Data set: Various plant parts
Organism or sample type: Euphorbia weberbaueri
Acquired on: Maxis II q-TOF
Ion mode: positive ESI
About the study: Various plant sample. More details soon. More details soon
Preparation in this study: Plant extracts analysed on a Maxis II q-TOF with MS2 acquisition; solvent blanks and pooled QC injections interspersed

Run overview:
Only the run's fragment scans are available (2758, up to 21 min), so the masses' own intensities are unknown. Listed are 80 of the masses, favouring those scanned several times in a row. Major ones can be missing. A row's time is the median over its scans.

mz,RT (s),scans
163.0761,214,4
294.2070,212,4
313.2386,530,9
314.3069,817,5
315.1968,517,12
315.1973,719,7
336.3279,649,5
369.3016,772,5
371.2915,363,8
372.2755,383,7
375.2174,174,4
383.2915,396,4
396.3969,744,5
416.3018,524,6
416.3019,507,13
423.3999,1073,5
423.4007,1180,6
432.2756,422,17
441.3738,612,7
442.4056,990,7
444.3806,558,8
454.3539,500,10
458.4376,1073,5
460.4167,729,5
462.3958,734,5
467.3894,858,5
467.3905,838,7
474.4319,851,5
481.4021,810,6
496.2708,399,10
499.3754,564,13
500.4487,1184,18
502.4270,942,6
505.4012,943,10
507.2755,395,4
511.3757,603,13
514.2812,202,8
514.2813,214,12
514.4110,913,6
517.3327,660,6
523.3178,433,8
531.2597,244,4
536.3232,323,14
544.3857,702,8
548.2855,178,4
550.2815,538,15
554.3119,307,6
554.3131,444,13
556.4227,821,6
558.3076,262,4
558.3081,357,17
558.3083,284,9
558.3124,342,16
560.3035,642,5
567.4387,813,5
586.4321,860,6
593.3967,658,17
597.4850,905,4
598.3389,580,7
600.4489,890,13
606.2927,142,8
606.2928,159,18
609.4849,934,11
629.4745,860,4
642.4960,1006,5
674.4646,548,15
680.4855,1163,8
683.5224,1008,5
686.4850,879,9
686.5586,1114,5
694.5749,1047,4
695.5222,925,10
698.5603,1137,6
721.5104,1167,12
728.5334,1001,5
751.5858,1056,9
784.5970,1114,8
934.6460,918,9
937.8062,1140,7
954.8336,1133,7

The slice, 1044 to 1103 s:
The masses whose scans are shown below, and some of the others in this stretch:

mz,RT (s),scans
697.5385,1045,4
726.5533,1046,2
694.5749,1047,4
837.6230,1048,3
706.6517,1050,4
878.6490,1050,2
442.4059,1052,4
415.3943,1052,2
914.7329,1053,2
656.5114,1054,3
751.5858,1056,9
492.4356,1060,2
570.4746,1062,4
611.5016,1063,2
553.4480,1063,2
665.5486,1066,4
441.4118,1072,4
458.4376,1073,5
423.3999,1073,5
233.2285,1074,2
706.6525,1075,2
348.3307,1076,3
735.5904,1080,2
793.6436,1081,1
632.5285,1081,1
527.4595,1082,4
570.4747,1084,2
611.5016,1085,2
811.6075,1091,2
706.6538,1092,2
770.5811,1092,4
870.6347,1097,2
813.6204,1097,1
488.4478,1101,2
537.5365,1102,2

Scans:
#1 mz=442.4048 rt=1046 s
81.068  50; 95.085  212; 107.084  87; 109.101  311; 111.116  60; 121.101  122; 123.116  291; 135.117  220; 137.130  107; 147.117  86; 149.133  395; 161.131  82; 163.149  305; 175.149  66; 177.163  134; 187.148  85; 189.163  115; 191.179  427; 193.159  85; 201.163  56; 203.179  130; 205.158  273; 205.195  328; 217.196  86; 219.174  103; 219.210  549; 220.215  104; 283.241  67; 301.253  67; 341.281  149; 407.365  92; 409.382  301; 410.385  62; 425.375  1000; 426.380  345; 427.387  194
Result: Likely formula C30H48O ([M+NH4]+, ion C30H52NO+).

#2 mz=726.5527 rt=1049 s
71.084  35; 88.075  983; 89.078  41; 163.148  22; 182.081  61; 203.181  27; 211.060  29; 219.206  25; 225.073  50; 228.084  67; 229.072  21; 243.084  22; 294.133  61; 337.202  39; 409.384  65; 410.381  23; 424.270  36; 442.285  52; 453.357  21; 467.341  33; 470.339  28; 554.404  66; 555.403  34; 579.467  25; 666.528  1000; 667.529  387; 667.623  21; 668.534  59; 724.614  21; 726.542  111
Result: Losses from the precursor: C2H4O2 to 666.528. Small ions: 88.075 C4H10NO+.

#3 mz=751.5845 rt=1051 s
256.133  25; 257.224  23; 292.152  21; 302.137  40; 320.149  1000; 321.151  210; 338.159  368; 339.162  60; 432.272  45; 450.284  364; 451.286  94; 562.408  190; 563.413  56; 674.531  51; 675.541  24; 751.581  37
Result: Best ion formula, uncertain: C48H79O6+. This ion alone may not settle the call. Much of the strong signal is not assigned to this ion.

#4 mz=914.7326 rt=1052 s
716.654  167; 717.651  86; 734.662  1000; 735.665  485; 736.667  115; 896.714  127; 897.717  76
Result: Losses from the precursor: H2O to 896.714, C6H12O6 to 734.662.

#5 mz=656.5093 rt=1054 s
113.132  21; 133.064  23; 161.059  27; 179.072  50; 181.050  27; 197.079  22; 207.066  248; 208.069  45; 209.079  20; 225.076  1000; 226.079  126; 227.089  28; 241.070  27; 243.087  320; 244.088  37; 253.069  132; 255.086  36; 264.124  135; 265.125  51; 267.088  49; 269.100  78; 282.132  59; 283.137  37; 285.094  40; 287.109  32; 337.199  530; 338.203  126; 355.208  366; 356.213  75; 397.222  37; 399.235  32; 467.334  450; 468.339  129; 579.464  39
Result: Likely formula C37H66O8 ([M+NH4]+, ion C37H70NO8+). Class: Carboxylic acids and derivatives.

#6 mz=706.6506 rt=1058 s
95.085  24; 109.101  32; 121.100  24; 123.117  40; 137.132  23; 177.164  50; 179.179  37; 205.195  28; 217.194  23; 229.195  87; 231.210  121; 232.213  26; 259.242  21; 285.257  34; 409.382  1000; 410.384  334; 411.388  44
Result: Likely formula C48H80O2 ([M+NH4]+, ion C48H84NO2+). Class: Prenol lipids.
Chance of each structure for C48H80O2 [M+NH4]+: CCCCCC=CCC=CCCCCCCCC(=O)OC1CCC2(C)C3=C(CCC2C1(C)C)C1(C)CCC(C(C)CCC=C(C)C)C1(C)CC3: 0.36 | C=C(C)C1CCC2(C)CCC3(C)C(CCC4C5(C)CCC(OC(=O)CC=CCCCCCCCC=CCCCCC)C(C)(C)C5CCC43C)C12: 0.10 | something else: 0.54

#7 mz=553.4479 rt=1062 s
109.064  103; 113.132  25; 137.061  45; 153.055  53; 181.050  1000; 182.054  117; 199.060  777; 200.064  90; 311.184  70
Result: Likely formula C33H60O6 ([M+H]+, ion C33H61O6+). This scan alone may not settle the call.
Chance of each structure for C33H60O6 [M+H]+: tris(2-ethylhexyl) cyclohexane-1,2,4-tricarboxylate, CCCCC(CC)COC(=O)C1CCC(C(=O)OCC(CC)CCCC)C(C(=O)OCC(CC)CCCC)C1: 0.15 | tris(2-ethylhexyl) cyclohexane-1,2,3-tricarboxylate, CCCCC(CC)COC(=O)C1CCCC(C(=O)OCC(CC)CCCC)C1C(=O)OCC(CC)CCCC: 0.11 | trioctyl cyclohexane-1,3,5-tricarboxylate, CCCCCCCCOC(=O)C1CC(C(=O)OCCCCCCCC)CC(C(=O)OCCCCCCCC)C1: 0.05 | tris(2-ethylhexyl) cyclohexane-1,3,5-tricarboxylate, CCCCC(CC)COC(=O)C1CC(C(=O)OCC(CC)CCCC)CC(C(=O)OCC(CC)CCCC)C1: 0.03 | tris(6-methylheptyl) cyclohexane-1,3,5-tricarboxylate, CC(C)CCCCCOC(=O)C1CC(C(=O)OCCCCCC(C)C)CC(C(=O)OCCCCCC(C)C)C1: 0.03 | something else: 0.63

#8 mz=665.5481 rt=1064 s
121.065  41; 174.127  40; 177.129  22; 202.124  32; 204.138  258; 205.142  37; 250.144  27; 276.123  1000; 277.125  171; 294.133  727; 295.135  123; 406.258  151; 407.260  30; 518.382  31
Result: Best ion formula, uncertain: C39H73N2O6+.

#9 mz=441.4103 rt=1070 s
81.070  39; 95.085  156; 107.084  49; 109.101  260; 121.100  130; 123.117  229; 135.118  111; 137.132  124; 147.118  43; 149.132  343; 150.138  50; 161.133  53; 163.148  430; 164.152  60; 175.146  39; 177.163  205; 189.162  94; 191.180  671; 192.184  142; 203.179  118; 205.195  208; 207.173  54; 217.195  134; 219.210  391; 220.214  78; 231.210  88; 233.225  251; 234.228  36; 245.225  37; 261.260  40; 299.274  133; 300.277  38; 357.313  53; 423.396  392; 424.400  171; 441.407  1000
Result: Best ion formula, uncertain: C31H53O+.

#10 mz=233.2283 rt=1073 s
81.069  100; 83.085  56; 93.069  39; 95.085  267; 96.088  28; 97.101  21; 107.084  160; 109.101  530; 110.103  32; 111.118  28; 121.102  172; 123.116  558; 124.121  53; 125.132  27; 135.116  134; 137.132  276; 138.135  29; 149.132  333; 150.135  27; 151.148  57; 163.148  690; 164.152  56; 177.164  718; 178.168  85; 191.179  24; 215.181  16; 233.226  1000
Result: The ion is C17H29+.

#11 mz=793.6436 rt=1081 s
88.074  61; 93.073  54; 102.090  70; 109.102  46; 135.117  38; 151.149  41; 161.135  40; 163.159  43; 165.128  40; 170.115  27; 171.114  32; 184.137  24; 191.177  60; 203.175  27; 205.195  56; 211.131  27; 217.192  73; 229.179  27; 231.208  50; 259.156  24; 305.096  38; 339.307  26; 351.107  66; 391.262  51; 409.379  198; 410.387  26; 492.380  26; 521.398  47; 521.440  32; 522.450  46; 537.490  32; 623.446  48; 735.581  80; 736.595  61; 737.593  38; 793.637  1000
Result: Small ions: 151.149 C11H19+, 109.102 C8H13+, 88.074 C4H10NO+.

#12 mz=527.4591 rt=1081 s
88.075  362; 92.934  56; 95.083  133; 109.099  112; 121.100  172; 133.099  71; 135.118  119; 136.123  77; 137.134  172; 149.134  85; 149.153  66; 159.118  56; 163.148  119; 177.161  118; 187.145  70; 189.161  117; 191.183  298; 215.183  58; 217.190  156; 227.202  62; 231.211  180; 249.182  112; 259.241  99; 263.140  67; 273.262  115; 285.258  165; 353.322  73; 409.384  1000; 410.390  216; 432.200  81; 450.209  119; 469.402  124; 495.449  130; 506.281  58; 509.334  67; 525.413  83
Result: The ion is C34H59N2O2+. This ion alone may not settle the call.

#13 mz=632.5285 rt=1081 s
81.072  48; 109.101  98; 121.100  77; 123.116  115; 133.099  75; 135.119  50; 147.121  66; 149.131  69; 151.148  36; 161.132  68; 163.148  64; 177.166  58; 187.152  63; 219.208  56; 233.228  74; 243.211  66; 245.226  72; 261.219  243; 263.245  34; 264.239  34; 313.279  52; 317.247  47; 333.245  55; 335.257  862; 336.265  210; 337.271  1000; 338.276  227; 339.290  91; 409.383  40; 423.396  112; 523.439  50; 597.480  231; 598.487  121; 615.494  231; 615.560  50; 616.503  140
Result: Likely formula C39H66O5 ([M+NH4]+, ion C39H70NO5+). Class: Glycerolipids.

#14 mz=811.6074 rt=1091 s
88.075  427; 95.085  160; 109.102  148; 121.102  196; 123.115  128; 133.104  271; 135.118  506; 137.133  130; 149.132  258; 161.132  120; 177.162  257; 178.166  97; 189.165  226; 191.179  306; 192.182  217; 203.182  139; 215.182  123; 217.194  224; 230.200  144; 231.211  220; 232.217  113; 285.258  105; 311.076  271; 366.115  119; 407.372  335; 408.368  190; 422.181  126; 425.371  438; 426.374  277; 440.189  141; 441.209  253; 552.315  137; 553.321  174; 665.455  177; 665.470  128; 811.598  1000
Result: Small ions: 137.133 C10H17+, 135.118 C10H15+, 121.102 C9H13+, 109.102 C8H13+, 88.075 C4H10NO+.

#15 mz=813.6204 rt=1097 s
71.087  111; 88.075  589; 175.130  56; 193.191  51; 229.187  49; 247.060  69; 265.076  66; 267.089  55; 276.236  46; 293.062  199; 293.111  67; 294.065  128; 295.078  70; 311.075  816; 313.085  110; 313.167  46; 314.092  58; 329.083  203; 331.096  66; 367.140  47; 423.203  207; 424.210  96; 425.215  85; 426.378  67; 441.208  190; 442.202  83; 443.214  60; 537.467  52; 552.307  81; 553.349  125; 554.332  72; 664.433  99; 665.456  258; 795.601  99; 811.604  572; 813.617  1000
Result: Small ions: 88.075 C4H10NO+, 71.087 C5H11+.

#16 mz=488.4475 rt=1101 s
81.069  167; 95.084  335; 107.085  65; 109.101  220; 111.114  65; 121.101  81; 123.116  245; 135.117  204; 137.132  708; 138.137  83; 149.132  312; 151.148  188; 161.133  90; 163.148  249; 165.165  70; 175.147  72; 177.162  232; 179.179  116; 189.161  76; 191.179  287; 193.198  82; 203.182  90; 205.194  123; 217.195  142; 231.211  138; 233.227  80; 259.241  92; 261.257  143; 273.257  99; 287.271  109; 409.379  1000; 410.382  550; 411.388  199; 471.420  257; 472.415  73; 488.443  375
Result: Losses from the precursor: NH3 to 471.420. Small ions: 165.165 C12H21+, 151.148 C11H19+.

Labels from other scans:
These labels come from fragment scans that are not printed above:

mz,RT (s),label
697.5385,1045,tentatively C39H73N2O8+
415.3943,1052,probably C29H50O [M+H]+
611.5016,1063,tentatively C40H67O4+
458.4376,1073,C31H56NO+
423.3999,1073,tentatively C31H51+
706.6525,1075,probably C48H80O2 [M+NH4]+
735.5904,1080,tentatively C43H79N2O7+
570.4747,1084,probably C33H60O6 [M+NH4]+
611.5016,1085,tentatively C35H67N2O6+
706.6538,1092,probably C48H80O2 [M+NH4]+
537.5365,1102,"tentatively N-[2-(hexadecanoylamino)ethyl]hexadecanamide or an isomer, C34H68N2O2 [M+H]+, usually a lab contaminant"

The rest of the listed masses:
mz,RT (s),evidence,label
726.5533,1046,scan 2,unassigned
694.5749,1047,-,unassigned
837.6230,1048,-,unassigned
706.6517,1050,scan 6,probably C48H80O2 [M+NH4]+
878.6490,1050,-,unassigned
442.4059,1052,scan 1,probably C30H48O [M+NH4]+
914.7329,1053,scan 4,unassigned
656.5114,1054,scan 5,probably C37H66O8 [M+NH4]+
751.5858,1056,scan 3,tentatively C48H79O6+ (the spectrum may be mixed)
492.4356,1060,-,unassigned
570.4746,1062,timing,probably [M+NH4]+ of the molecule that gives 553.4480 (C33H60O6)
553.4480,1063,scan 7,probably C33H60O6 [M+H]+
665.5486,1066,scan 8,tentatively C39H73N2O6+
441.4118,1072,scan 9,tentatively C31H53O+
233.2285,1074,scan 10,C17H29+
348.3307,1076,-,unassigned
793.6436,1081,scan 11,unassigned
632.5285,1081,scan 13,probably C39H66O5 [M+NH4]+
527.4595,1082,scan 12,probably C34H59N2O2+
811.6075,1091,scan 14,unassigned
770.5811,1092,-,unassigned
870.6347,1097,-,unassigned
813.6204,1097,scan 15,unassigned
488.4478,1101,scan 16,unassigned

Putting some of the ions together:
- At 1063 s, 2 masses probably come from one molecule, C33H60O6: 553.4480 [M+H]+ and 570.4746 [M+NH4]+.